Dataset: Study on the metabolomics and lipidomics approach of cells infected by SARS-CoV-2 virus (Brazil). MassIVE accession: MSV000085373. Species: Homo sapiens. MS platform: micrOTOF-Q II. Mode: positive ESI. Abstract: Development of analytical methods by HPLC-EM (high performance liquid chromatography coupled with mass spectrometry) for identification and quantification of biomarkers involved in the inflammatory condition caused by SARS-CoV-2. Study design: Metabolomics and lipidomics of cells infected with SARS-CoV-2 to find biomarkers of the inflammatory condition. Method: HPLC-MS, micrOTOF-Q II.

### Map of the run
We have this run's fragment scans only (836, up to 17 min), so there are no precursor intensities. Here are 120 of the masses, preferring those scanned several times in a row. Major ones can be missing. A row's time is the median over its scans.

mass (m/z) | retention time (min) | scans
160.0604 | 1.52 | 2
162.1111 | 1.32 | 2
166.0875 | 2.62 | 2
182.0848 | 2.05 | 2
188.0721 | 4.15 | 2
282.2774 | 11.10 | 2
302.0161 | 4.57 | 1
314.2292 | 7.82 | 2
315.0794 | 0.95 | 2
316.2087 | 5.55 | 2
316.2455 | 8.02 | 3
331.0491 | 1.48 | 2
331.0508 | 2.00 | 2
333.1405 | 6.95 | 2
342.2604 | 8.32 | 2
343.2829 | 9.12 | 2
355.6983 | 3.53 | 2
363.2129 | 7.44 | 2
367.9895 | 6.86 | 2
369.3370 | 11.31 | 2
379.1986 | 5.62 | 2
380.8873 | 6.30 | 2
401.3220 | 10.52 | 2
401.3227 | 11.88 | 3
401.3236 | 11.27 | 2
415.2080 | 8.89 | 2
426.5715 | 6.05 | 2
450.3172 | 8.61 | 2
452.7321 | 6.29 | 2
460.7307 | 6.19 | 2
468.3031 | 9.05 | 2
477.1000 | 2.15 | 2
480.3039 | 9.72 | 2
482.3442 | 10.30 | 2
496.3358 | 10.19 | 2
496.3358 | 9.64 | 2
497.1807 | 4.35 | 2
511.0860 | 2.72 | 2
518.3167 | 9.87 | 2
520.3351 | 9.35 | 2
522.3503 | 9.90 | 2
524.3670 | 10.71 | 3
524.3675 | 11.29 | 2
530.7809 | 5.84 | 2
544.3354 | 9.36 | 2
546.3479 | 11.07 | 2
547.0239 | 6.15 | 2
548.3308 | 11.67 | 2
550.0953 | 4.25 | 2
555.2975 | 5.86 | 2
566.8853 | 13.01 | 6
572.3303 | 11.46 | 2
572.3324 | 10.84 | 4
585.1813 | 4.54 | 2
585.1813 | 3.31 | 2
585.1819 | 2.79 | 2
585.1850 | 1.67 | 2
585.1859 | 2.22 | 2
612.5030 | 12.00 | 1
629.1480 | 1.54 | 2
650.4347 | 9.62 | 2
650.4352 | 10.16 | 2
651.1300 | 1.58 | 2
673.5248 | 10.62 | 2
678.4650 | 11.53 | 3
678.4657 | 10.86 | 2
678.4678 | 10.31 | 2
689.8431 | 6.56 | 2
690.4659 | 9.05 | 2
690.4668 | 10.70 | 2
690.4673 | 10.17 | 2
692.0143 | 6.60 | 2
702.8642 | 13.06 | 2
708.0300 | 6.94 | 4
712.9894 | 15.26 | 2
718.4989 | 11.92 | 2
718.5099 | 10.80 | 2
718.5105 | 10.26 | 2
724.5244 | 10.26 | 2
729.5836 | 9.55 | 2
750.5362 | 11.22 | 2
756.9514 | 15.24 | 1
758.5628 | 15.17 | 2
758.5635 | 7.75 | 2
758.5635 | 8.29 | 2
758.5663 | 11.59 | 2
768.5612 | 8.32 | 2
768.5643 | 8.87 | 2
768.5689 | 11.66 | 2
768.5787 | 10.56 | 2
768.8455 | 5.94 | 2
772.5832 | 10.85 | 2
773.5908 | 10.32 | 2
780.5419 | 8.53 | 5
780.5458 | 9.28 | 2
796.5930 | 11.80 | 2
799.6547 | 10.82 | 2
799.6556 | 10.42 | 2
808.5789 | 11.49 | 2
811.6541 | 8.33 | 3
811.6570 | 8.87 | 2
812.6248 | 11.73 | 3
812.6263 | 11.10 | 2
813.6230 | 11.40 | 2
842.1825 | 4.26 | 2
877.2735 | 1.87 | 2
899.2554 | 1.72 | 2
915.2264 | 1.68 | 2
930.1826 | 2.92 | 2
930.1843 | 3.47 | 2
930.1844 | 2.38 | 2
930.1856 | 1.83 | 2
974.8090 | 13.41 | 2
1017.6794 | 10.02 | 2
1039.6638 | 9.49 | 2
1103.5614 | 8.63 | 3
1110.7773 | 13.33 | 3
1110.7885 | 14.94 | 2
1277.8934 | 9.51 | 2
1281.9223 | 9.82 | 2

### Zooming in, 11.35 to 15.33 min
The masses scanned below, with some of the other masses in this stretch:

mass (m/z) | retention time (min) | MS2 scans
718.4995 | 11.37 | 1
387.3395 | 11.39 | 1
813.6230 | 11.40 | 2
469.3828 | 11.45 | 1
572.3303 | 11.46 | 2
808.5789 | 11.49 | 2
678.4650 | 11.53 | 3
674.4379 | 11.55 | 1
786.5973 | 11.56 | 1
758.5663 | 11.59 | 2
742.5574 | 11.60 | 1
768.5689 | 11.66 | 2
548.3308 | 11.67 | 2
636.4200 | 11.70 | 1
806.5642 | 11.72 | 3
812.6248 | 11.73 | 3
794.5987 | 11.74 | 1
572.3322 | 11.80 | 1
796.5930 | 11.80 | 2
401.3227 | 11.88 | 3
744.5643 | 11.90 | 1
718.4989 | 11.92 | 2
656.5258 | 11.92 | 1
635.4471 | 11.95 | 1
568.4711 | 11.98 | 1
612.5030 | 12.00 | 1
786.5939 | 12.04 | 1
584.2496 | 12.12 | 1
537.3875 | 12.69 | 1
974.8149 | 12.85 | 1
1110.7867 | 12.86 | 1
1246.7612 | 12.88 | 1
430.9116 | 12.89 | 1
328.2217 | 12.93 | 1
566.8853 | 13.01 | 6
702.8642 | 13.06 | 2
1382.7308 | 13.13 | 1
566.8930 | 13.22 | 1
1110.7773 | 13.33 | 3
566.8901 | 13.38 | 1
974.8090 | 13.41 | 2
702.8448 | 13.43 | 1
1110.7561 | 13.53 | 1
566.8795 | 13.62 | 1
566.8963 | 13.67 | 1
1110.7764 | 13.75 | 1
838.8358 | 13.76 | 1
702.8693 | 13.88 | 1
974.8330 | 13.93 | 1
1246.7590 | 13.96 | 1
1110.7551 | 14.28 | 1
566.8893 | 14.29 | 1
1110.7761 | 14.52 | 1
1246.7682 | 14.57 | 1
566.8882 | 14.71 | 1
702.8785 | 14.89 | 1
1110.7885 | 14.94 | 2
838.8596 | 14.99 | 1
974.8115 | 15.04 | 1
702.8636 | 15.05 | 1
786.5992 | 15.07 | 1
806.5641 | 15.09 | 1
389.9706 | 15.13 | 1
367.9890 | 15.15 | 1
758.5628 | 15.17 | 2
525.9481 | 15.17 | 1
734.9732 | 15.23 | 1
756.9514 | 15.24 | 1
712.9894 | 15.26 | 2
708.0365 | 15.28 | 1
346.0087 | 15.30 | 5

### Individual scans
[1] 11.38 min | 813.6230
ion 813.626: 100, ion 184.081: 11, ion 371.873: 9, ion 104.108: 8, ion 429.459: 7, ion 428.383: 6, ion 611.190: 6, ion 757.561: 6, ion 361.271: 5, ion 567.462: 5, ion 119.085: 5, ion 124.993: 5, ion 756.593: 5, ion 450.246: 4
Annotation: Precursor loses C4H8 to 757.561. Low-mass fragments fit 119.085 C9H11+.

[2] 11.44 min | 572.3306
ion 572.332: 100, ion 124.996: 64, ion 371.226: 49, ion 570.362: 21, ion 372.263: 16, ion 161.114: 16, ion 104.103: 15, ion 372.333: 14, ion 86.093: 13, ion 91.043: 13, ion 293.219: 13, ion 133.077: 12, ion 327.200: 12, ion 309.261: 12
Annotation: Best ion formula, uncertain: C29H51NO8P+.

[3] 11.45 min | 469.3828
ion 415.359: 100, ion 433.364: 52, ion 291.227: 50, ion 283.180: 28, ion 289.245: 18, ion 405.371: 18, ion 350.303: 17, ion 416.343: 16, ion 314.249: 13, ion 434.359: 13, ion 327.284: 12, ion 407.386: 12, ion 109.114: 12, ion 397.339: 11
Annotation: Precursor loses 2 H2O to 433.364.

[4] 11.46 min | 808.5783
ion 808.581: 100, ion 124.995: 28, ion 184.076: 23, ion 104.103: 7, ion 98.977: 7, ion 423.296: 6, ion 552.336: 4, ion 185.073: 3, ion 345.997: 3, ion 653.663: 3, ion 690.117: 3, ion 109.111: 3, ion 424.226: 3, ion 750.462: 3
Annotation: Composition C46H83NO8P+; not identified further.

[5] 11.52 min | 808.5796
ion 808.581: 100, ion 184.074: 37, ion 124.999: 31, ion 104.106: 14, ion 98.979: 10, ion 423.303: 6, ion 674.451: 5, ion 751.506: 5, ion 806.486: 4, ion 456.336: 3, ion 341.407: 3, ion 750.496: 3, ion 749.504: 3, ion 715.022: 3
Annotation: Composition C44H84NNaO8P+; not identified further. Another ion of the same compound would help confirm this. Estimated probability 0.97.
Peak formulas, by exact mass:
104.106 = C5H14NO+
749.504 = C41H75NaO8P+ loss of C3H9N
750.496 = C40H74NNaO8P+ loss of C4H10
751.506 = C40H75NNaO8P+•
808.581 = C44H84NNaO8P+ precursor

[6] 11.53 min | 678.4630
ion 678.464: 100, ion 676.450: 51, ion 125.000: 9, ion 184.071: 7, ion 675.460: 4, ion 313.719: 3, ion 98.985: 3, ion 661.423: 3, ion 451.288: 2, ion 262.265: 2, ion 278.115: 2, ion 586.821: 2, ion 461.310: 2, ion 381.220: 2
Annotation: Ranked ion formulas (unconfirmed): C35H69NO9P+, score 0.19.

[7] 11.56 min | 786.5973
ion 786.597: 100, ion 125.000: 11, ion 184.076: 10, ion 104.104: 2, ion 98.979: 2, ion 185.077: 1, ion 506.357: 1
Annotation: Composition C44H85NO8P+; not identified further.

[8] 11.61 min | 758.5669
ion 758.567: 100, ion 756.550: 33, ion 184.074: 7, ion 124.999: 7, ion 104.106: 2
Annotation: Composition C42H81NO8P+; not identified further.

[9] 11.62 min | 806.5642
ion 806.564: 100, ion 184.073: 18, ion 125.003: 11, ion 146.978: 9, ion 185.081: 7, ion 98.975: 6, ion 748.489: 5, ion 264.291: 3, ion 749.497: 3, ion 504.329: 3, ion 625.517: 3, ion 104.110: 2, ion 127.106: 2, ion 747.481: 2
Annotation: C46H81NO8P+; most likely C46H80NO8P as [M+H]+. No structure assigned.

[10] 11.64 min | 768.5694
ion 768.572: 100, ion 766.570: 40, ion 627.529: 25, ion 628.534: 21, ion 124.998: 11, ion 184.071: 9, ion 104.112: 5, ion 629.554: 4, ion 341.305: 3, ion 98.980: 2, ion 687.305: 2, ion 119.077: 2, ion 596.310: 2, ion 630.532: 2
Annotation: Best ion formula, uncertain: C40H83NO10P+.

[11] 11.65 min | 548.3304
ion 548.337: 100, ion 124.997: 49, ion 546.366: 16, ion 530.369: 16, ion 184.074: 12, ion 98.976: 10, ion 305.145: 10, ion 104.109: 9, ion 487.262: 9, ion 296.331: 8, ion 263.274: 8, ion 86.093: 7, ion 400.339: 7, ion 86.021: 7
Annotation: Best ion formula, uncertain: C27H51NO8P+.

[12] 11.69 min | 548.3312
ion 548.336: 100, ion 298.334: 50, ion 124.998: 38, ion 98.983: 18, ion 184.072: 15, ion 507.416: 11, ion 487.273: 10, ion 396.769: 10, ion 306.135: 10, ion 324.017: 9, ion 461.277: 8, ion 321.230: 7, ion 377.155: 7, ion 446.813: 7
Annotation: Best ion formula, uncertain: C27H51NO8P+.

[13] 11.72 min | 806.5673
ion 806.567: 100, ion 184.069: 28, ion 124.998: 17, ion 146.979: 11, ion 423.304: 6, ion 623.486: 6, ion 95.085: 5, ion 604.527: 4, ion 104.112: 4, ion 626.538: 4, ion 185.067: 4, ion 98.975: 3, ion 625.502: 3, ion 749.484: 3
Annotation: Best ion formula, uncertain: C46H81NO8P+.

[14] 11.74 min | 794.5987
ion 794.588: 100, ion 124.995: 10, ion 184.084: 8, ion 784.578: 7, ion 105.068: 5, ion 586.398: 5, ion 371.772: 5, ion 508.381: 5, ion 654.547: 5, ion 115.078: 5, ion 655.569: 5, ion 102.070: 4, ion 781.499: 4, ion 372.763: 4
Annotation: Best ion formula, uncertain: C46H85NO7P+. This scan alone may not settle the call.

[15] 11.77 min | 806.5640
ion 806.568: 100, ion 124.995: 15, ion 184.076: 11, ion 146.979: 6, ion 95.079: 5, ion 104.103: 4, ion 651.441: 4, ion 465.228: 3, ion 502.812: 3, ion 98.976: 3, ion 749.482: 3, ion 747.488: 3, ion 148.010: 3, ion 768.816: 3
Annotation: Composition C46H81NO8P+; not identified further.

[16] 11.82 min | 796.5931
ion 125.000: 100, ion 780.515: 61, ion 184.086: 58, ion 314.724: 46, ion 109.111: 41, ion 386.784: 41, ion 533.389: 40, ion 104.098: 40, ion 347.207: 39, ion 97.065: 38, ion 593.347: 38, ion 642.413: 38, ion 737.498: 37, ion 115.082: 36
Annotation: Low-mass fragments fit 97.065 C6H9O+.

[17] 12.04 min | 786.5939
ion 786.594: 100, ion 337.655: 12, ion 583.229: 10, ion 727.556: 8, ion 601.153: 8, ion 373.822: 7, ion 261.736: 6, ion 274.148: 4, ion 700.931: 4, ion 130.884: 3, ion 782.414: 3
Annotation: Best ion formula, uncertain: C44H85NO8P+. This scan alone may not settle the call.

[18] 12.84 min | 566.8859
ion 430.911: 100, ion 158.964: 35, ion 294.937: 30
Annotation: Likely salt cluster ion. Estimated probability 0.80.

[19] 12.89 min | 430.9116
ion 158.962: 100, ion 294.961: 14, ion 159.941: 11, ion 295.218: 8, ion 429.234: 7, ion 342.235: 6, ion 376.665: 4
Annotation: Likely salt cluster ion. This scan alone may not settle the call. Estimated probability 0.75.

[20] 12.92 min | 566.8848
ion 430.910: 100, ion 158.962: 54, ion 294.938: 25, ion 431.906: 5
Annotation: Likely salt cluster ion. Estimated probability 0.80.

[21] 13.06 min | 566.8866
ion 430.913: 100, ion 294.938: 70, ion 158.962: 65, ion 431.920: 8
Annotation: Likely salt cluster ion. Estimated probability 0.80.

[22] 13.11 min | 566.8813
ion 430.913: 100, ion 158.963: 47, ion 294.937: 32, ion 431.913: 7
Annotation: Likely inorganic or metal-containing ion. Estimated probability 0.80.

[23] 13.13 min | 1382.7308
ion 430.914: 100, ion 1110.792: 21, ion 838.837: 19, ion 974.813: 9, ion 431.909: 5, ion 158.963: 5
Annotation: Likely salt cluster ion. Estimated probability 0.51.

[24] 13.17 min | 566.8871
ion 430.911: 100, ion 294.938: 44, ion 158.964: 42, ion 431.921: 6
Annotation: Likely salt cluster ion. Estimated probability 0.80.

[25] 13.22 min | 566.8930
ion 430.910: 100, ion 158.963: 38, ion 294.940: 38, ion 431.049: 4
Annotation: Likely salt cluster ion. Estimated probability 0.80.

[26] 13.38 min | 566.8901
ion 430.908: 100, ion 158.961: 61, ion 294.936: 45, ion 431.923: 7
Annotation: Likely salt cluster ion. Estimated probability 0.80.

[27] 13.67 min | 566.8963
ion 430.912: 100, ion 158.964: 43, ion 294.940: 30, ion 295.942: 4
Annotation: Likely inorganic or metal-containing ion. Estimated probability 0.80.

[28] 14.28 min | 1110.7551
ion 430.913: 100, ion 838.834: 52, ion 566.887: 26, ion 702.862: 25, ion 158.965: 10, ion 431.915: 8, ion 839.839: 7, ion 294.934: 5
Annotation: Likely salt cluster ion: C13H15N2O33Na15K+. Estimated probability 0.58.

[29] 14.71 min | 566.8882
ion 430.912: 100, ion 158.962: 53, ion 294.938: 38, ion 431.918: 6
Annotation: Likely salt cluster ion. Estimated probability 0.80.

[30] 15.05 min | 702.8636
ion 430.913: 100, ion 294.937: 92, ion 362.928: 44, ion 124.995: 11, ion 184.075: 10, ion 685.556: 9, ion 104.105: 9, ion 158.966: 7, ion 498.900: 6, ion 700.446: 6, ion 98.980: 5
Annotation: Likely salt cluster ion. Estimated probability 0.64.

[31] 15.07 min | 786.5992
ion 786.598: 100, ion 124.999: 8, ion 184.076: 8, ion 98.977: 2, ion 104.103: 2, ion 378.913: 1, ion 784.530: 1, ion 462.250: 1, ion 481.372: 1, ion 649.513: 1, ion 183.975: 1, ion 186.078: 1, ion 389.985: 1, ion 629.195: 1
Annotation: Best ion formula, uncertain: C44H85NO8P+.

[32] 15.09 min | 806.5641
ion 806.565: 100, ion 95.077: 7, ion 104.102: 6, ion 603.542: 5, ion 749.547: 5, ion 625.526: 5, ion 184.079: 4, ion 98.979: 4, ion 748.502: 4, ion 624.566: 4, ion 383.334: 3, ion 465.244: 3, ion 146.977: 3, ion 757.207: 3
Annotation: Best ion formula, uncertain: C46H81NO8P+. This scan alone may not settle the call.

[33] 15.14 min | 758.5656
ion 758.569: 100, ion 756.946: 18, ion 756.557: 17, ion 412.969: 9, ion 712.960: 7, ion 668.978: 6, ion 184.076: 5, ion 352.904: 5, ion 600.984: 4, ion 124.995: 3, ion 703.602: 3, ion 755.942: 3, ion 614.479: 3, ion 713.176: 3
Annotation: Best ion formula, uncertain: C42H81NO8P+.

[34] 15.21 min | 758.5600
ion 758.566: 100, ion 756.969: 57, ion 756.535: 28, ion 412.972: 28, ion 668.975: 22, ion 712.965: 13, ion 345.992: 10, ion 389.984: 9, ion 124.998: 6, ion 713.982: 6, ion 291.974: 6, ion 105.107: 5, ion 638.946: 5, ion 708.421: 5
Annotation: Best ion formula, uncertain: C42H81NO8P+. This scan alone may not settle the call.

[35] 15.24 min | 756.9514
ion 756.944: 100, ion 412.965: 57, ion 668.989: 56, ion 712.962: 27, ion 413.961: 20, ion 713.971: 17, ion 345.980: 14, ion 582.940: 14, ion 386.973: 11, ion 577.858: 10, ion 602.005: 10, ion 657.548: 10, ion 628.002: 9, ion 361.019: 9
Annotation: Precursor loses CO2 to 712.962.

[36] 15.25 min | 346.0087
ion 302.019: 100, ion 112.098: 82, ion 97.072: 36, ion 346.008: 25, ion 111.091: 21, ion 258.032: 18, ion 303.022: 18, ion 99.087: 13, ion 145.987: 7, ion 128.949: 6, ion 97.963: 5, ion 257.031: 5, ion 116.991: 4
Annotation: Precursor loses CO2 to 302.019. Low-mass fragments fit 111.091 C6H11N2+.

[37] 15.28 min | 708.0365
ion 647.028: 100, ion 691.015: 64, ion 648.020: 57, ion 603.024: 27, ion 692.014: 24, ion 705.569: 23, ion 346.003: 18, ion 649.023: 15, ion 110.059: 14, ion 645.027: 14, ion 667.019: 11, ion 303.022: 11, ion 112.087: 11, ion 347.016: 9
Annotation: Precursor loses NH3 to 691.015, C2H4O2 to 648.020.

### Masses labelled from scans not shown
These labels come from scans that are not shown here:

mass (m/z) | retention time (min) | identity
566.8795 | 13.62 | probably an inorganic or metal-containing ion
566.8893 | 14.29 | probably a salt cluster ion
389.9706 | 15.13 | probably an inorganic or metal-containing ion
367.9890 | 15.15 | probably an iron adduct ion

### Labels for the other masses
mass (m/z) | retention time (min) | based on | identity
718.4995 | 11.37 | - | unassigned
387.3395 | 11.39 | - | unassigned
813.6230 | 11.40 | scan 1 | unassigned
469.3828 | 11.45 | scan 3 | unassigned
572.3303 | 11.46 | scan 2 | tentatively C29H51NO8P+
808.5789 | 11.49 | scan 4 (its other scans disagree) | probably C46H83NO8P+
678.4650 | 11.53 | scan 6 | unassigned
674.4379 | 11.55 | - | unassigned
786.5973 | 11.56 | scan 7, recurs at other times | probably C44H85NO8P+ (perhaps background, or a peak's tail)
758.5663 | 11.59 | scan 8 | probably C42H81NO8P+
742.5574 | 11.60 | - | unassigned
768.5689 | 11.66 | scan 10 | tentatively C40H83NO10P+
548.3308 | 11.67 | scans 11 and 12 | tentatively C27H51NO8P+
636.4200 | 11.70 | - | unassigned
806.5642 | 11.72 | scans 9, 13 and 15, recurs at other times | probably C46H80NO8P [M+H]+ (perhaps background, or a peak's tail)
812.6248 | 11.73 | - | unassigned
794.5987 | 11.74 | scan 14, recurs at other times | tentatively C46H85NO7P+ (perhaps background, or a peak's tail)
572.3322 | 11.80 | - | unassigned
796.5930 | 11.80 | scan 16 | unassigned
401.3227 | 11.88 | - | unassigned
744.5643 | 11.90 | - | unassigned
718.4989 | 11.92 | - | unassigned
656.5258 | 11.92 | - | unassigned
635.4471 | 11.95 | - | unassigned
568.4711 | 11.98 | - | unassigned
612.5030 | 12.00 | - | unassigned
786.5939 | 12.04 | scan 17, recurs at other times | tentatively C44H85NO8P+ (perhaps background, or a peak's tail)
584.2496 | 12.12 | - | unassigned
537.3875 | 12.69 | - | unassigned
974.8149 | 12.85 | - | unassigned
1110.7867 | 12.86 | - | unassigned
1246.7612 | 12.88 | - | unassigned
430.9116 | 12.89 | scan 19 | probably a salt cluster ion
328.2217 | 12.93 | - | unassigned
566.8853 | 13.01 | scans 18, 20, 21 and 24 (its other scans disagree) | probably a salt cluster ion
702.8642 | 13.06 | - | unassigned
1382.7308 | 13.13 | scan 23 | probably a salt cluster ion
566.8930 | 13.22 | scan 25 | probably a salt cluster ion
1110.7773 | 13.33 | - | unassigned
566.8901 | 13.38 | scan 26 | probably a salt cluster ion
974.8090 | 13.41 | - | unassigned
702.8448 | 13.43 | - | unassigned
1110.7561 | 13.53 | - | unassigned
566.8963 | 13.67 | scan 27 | probably an inorganic or metal-containing ion
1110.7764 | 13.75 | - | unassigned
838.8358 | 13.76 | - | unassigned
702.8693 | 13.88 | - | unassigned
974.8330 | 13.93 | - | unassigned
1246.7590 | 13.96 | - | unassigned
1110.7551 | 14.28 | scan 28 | probably a salt cluster ion
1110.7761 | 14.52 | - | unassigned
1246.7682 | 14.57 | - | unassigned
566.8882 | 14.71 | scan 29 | probably a salt cluster ion
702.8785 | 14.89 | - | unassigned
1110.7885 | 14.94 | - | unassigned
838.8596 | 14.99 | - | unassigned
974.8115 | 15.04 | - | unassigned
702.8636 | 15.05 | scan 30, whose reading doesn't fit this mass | unassigned
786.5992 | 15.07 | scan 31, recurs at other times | tentatively C44H85NO8P+ (perhaps background, or a peak's tail)
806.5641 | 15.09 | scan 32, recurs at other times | tentatively C46H81NO8P+ (perhaps background, or a peak's tail)
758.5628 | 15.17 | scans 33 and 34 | tentatively C42H81NO8P+
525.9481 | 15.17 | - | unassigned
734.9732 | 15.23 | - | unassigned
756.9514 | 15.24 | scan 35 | unassigned
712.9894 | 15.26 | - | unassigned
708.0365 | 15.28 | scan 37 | unassigned
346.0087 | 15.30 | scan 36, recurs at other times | unassigned (perhaps background, or a peak's tail)